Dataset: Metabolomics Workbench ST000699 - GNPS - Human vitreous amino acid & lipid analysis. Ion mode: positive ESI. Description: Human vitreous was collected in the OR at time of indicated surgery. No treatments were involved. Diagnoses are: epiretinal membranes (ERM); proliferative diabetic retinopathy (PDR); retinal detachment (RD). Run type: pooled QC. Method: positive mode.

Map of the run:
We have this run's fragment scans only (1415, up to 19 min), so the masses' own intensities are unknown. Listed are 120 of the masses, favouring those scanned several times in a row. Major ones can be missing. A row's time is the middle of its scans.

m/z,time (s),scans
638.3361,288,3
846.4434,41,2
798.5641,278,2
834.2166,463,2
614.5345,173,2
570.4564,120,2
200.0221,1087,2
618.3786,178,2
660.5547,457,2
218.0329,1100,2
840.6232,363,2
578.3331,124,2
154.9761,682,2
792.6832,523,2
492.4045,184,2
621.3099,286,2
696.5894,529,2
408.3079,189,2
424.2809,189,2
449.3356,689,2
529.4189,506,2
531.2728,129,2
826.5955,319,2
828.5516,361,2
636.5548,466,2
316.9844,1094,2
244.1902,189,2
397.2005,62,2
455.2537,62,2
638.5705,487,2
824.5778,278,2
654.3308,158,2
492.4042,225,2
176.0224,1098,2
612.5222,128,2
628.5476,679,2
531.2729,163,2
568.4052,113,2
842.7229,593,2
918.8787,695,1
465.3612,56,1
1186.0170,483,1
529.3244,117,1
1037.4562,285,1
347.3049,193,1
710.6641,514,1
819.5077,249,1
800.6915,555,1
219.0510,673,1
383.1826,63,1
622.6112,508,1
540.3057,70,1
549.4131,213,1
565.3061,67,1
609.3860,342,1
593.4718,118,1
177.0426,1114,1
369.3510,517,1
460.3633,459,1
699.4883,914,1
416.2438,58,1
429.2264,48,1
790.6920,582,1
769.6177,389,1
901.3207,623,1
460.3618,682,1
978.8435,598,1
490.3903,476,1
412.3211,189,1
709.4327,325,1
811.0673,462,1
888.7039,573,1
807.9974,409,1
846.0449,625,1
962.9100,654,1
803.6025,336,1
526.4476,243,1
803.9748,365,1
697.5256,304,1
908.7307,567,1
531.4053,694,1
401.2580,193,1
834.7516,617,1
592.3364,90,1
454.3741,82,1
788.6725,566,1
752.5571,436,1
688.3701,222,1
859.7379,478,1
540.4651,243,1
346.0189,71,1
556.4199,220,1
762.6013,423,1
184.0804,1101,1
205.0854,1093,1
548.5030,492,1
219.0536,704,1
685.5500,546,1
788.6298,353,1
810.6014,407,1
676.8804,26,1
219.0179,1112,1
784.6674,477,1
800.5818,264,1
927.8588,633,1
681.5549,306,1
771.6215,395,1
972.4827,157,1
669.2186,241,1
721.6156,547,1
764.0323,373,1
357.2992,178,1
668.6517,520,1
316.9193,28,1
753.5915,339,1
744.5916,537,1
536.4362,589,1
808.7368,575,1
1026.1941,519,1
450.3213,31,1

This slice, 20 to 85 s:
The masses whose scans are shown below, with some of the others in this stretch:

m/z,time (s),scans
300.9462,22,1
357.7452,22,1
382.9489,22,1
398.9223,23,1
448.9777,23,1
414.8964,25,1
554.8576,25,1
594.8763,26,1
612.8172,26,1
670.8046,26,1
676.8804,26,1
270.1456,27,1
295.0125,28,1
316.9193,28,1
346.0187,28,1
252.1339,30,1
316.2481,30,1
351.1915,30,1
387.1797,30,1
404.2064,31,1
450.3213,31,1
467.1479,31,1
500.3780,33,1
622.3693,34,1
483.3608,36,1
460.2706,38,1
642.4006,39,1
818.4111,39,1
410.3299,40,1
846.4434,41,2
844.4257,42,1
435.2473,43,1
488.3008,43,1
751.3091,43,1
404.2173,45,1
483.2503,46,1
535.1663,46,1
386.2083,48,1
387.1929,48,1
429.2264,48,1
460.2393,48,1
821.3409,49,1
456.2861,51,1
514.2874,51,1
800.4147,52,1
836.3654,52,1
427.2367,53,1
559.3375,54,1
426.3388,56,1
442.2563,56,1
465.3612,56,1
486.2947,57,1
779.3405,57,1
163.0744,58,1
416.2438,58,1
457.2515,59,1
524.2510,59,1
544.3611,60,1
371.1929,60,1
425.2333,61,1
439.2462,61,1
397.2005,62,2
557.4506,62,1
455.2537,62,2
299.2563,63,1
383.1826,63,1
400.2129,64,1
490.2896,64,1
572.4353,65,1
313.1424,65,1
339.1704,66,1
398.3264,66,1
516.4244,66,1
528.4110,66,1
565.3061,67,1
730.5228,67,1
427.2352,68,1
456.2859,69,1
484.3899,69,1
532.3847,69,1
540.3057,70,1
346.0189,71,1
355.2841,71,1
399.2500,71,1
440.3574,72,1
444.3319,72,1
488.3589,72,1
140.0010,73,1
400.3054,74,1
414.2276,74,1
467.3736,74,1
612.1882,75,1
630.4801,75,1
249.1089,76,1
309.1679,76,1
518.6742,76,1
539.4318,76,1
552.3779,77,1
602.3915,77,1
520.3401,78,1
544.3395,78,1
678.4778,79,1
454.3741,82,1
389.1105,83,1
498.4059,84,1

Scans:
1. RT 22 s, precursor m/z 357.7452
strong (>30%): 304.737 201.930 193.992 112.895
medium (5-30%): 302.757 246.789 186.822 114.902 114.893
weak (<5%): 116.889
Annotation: Likely inorganic or metal-containing ion. (p = 0.65)

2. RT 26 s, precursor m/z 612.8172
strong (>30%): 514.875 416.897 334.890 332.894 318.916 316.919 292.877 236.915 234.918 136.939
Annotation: Likely inorganic or metal-containing ion. (p = 0.80)

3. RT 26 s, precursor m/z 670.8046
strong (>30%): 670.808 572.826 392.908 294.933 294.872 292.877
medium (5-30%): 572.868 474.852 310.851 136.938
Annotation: Likely inorganic or metal-containing ion. (p = 0.80)

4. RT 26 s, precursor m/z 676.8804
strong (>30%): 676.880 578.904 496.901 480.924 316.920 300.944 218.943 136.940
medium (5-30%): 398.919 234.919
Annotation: Likely inorganic or metal-containing ion. (p = 0.80)

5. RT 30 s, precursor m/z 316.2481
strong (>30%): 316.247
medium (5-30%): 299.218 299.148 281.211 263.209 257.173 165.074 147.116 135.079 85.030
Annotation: Mass differences fit H2O + NH3 to 281.211. Ion formula probably C17H34NO4+.

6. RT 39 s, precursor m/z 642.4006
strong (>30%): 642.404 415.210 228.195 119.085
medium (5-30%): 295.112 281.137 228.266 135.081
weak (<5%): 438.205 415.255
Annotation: Low-mass fragments fit 135.081 C9H11O+, 119.085 C9H11+. Formula candidates: C37H56NO8+, score 0.14.

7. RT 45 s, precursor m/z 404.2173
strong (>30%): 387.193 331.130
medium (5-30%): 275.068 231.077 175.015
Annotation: Likely metal adduct ion. (p = 0.57)

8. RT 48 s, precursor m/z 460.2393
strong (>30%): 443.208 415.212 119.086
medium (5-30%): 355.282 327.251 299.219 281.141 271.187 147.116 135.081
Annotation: Low-mass fragments fit 147.116 C11H15+, 135.081 C9H11O+, 119.086 C9H11+.

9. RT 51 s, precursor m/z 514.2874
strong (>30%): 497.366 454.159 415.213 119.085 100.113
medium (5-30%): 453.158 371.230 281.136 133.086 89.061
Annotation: Ion formula probably C23H40N5O8+. This spectrum alone may not be enough to confirm it.

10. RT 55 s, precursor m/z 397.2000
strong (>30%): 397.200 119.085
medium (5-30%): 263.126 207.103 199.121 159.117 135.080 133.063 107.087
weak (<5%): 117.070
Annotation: Ion C24H29O5+, likely [M+H]+ of C24H28O5; structure open. A better scan would help confirm this. (p = 0.72)

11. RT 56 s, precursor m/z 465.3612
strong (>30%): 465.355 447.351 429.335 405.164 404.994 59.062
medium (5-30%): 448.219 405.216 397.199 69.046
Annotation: Mass differences fit H2O to 447.351.

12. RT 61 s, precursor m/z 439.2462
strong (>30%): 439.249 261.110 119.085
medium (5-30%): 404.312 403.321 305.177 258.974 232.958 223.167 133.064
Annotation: Low-mass fragments fit 119.085 C9H11+.

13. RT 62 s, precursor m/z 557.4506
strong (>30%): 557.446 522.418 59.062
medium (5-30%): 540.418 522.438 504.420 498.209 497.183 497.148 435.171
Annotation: The ion is C31H61N2O6+. This ion alone may not settle the call.

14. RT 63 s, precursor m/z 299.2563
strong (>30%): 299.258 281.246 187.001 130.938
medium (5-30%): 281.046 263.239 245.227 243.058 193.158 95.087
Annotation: Mass differences fit H2O to 281.246. The ion is C18H35O3+. A better scan would help confirm this.

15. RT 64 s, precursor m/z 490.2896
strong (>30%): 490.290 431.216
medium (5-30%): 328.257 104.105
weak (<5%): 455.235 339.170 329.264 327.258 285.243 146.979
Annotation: Mass differences fit C3H9N to 431.216. Likely the lipid LPC 14:0 (C22H46NO7P, [M+Na]+). This ion alone may not settle the call. (p = 0.81)

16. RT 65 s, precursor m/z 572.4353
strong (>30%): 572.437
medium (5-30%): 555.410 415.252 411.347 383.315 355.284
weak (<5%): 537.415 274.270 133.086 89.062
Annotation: Mass differences fit NH3 to 555.410. Ion C28H62NO10+, likely [M+NH4]+ of C28H58O10; structure open. (p = 0.88). Class: Organooxygen compounds.
Structure candidates for C28H58O10 [M+NH4]+, most likely first:
  41% CCCCCCCCCCOCCOCCOCCOCCOCCOCCOCCOCCOCCO
  5% CC(C)CCCCCCCOCCOCCOCCOCCOCCOCCOCCOCCOCCO
  4% CCCCCCC(CCC)OCCOCCOCCOCCOCCOCCOCCOCCOCCO
  3% CCCCCCCCC(C)OCCOCCOCCOCCOCCOCCOCCOCCOCCO (in silico)
  47% none of these

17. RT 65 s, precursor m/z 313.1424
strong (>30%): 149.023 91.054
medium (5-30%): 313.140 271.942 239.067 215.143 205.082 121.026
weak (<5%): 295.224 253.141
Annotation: [M+H]+ of C19H20O4; probably Benzyl butyl phthalate, CCCCOC(=O)c1ccccc1C(=O)OCc1ccccc1 or a near isomer. (p = 0.80). Class: Benzene and substituted derivatives.
Structure candidates for C19H20O4 [M+H]+, most likely first:
  44% Benzyl butyl phthalate, CCCCOC(=O)c1ccccc1C(=O)OCc1ccccc1
  56% none of these

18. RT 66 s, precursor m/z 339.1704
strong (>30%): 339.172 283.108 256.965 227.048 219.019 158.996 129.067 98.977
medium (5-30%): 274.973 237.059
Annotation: Mass differences fit C4H8 to 283.108.

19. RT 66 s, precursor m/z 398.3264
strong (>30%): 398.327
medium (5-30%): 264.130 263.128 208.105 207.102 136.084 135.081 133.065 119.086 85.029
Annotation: Ion formula probably C23H44NO4+.

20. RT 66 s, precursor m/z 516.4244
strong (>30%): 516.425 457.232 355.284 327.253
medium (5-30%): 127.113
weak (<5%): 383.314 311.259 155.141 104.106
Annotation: Ion C29H58NO6+, likely [M+NH4]+ of C29H54O6; structure open. (p = 0.98) Class: Glycerolipids.

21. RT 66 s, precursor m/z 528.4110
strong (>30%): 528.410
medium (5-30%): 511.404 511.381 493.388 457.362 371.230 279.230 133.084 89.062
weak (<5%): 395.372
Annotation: The ion is C26H58NO9+. A better scan would help confirm this.

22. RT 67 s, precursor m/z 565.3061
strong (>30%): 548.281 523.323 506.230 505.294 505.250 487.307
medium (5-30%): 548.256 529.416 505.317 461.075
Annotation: Mass differences fit NH3 to 548.281, C3H9N to 506.230.

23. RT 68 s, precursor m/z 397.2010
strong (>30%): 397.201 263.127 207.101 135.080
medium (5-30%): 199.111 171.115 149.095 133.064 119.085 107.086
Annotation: Ion formula probably C24H29O5+. (p = 0.58).
Structure candidates for C24H30O6 [M+H-H2O]+, most likely first:
  10% Dimethyldibenzylidene sorbitol, Cc1ccc(C2OC3COC(c4ccc(C)c(C)c4)OC3C(C(O)CO)O2)cc1C
  3% Cc1cc(C)cc(C2OC3COC(c4cc(C)cc(C)c4)OC3C(C(O)CO)O2)c1
  87% none of these

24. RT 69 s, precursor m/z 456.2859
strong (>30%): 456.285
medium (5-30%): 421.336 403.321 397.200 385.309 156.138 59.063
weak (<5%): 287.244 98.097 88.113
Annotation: Low-mass fragments fit 98.097 C6H12N+, 88.113 C5H14N+.

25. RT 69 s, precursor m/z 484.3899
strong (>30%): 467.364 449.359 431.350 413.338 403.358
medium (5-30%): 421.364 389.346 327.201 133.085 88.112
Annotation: Mass differences fit NH3 to 467.364. Low-mass fragments fit 88.112 C5H14N+.

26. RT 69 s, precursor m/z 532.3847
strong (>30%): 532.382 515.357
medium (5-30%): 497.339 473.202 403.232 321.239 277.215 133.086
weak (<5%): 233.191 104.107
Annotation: Mass differences fit NH3 to 515.357. [M+NH4]+ of C28H50O8, probably CC(C)(C)CC(C)(C)c1ccc(OCCOCCOCCOCCOCCOCCOCCO)cc1. (p = 0.71). Class: Benzene and substituted derivatives.
Structure candidates for C28H50O8 [M+NH4]+, most likely first:
  71% CC(C)(C)CC(C)(C)c1ccc(OCCOCCOCCOCCOCCOCCOCCO)cc1
  3% CCCCCC(C)(C)c1ccc(OCCOCCOCCOCCOCCOCCOCCO)cc1
  26% none of these

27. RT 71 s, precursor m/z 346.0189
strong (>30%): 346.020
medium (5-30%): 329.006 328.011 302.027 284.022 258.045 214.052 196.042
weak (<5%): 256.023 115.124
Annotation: Low-mass fragments fit 115.124 C6H15N2+.

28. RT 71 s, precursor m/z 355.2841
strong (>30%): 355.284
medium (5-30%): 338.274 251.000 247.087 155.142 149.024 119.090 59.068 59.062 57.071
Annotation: No confident match or formula.

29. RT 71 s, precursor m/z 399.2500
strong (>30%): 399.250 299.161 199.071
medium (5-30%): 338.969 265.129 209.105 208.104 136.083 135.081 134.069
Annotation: [M+H]+ of C18H39O7P; probably Tri(butoxyethyl)phosphate, CCCCOCCOP(=O)(OCCOCCCC)OCCOCCCC or a near isomer.

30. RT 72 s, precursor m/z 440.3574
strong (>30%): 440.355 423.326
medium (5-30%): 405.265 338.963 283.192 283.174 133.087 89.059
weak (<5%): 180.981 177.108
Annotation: The ion is C22H50NO7+. A better scan would help confirm this.

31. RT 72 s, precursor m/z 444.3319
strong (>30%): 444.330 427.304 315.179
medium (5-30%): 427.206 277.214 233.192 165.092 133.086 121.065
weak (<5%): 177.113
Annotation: Mass differences fit NH3 to 427.304. [M+NH4]+ of C24H42O6, probably CC(C)(C)CC(C)(C)c1ccc(OCCOCCOCCOCCOCCO)cc1. (p = 0.73). Class: Benzene and substituted derivatives.
Structure candidates for C24H42O6 [M+NH4]+, most likely first:
  73% CC(C)(C)CC(C)(C)c1ccc(OCCOCCOCCOCCOCCO)cc1
  5% CCCCCC(C)(C)c1ccc(OCCOCCOCCOCCOCCO)cc1
  22% none of these

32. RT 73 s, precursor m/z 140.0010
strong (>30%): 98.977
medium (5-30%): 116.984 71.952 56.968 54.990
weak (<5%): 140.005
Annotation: Likely inorganic or metal-containing ion. (p = 0.80)

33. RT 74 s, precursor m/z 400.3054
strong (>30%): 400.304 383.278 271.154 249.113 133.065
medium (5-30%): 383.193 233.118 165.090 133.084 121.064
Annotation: Mass differences fit NH3 to 383.278. [M+NH4]+ of C22H38O5; best candidate, uncertain: Triton X-45(n=4), CC(C)(C)CC(C)(C)c1ccc(OCCOCCOCCOCCO)cc1. (p = 0.56). Class: Benzene and substituted derivatives.
Structure candidates for C22H38O5 [M+NH4]+, most likely first:
  56% Triton X-45(n=4), CC(C)(C)CC(C)(C)c1ccc(OCCOCCOCCOCCO)cc1
  3% CCCCCC(C)(C)c1ccc(OCCOCCOCCOCCO)cc1
  41% none of these

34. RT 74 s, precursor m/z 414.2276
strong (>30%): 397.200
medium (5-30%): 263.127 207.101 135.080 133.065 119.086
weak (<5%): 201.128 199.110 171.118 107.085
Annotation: Mass differences fit NH3 to 397.200. Ion C24H32NO5+, likely [M+NH4]+ of C24H28O5; structure open. (p = 0.86)

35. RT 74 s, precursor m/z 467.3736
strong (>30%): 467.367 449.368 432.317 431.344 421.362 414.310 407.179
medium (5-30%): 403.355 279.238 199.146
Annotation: Ion formula probably C28H51O5+.

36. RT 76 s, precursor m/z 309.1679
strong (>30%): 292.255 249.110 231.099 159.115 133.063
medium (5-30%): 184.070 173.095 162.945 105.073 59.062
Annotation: Ion formula probably C17H25O5+. A better scan would help confirm this.

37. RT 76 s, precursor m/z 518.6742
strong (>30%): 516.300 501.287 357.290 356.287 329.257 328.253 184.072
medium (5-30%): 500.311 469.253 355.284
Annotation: Not annotated.

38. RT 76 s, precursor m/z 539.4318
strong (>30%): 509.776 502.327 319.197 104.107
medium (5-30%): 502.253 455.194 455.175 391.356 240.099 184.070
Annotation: Low-mass fragments fit 104.107 C5H14NO+. Often a marker: 104.107 (choline); isomers are possible.

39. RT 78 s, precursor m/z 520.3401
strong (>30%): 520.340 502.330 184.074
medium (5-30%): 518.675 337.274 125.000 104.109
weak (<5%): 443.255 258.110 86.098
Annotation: Mass differences fit H2O to 502.330. Tentatively the lipid LPC 18:2 (C26H50NO7P, [M+H]+). (p = 0.58)

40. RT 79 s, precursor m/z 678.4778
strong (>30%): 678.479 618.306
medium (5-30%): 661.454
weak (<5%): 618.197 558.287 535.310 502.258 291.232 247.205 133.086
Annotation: Mass differences fit NH3 to 661.454. The ion is C35H68NO11+.

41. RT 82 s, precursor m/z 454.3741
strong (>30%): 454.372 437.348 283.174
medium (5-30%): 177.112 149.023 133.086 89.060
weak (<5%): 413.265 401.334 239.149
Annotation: Mass differences fit NH3 to 437.348. [M+NH4]+ of C23H48O7; a weak lead is CCCCCCCCCCCOCCOCCOCCOCCOCCOCCO or something close to it. (p = 0.50). Class: Organooxygen compounds.
Structure candidates for C23H48O7 [M+NH4]+, most likely first:
  39% CCCCCCCCCCCOCCOCCOCCOCCOCCOCCO
  3% CCCCCCCCCC(C)OCCOCCOCCOCCOCCOCCO (in silico)
  58% none of these

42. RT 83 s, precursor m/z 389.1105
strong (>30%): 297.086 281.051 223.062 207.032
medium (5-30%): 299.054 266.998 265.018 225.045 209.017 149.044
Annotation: Likely siloxane background ion. (p = 0.95)

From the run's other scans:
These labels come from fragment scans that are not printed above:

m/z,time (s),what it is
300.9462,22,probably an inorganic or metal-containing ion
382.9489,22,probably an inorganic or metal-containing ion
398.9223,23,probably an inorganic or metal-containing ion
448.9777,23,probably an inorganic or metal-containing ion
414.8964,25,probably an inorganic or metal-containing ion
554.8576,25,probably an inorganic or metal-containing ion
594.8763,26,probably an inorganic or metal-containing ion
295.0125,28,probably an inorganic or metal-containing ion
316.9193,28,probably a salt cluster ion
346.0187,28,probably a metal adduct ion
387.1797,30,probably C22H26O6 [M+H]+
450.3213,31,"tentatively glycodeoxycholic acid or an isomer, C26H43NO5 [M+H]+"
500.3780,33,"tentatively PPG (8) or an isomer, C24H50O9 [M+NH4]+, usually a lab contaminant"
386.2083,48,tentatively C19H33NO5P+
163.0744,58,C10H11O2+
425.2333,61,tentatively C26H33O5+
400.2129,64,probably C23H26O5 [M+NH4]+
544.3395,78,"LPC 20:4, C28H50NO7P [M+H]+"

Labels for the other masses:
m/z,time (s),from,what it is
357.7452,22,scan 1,probably an inorganic or metal-containing ion
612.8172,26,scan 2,probably an inorganic or metal-containing ion
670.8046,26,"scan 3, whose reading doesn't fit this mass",unknown
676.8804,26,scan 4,probably an inorganic or metal-containing ion
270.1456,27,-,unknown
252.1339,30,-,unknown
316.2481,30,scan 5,tentatively C17H34NO4+
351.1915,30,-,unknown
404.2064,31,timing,probably [M+NH4]+ of the molecule that gives 387.1797 (C22H26O6)
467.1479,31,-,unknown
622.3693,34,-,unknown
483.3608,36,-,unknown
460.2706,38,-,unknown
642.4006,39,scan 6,unknown
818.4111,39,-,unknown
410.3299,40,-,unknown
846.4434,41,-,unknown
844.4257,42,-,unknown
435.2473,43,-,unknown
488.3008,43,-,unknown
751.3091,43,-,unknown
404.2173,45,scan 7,probably a metal adduct ion
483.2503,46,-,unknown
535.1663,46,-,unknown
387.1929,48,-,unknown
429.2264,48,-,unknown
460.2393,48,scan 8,unknown
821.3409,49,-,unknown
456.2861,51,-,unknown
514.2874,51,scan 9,tentatively C23H40N5O8+
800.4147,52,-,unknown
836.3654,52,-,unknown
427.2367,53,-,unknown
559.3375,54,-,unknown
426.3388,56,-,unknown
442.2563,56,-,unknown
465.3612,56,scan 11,unknown
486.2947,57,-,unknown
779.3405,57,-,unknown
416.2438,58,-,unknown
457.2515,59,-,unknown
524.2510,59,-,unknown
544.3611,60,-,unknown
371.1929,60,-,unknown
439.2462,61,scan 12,unknown
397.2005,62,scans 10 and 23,probably C24H28O5 [M+H]+
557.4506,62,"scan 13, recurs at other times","probably C31H61N2O6+ (perhaps background, or a peak's tail)"
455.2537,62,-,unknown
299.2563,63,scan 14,probably C18H35O3+
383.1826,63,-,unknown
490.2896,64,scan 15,"likely LPC 14:0, C22H46NO7P [M+Na]+"
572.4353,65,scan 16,probably C28H58O10 [M+NH4]+
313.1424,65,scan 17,"likely Benzyl butyl phthalate or an isomer, C19H20O4 [M+H]+, usually a lab contaminant"
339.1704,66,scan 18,unknown
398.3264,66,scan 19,tentatively C23H44NO4+
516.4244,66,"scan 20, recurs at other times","probably C29H54O6 [M+NH4]+ (perhaps background, or a peak's tail)"
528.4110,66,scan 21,probably C26H58NO9+
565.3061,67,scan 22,unknown
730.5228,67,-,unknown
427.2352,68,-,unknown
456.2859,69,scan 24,unknown
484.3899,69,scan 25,unknown
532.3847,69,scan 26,"likely CC(C)(C)CC(C)(C)c1ccc(OCCOCCOCCOCCOCCOCCOCCO)cc1, C28H50O8 [M+NH4]+, usually a lab contaminant"
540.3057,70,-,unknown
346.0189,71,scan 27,unknown
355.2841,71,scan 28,unknown
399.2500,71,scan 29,"likely Tri(butoxyethyl)phosphate or an isomer, C18H39O7P [M+H]+, usually a lab contaminant"
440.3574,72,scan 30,probably C22H50NO7+
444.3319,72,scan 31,"likely CC(C)(C)CC(C)(C)c1ccc(OCCOCCOCCOCCOCCO)cc1, C24H42O6 [M+NH4]+, usually a lab contaminant"
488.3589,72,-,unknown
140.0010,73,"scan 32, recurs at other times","probably an inorganic or metal-containing ion (perhaps background, or a peak's tail)"
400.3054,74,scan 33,"tentatively Triton X-45(n=4), C22H38O5 [M+NH4]+, usually a lab contaminant"
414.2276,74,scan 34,probably C24H28O5 [M+NH4]+
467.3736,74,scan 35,tentatively C28H51O5+
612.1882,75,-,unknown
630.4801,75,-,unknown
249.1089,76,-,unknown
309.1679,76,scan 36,tentatively C17H25O5+
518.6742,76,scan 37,unknown
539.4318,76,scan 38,unknown
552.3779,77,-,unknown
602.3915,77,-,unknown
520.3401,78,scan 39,"tentatively LPC 18:2, C26H50NO7P [M+H]+"
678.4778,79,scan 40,probably C35H68NO11+
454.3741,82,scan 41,"tentatively CCCCCCCCCCCOCCOCCOCCOCCOCCOCCO or an isomer, C23H48O7 [M+NH4]+, usually a lab contaminant"
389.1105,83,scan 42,probably a siloxane background ion
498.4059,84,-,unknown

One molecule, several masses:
- At 30 s, 2 masses probably come from one molecule, C22H26O6: 387.1797 [M+H]+ and 404.2064 [M+NH4]+.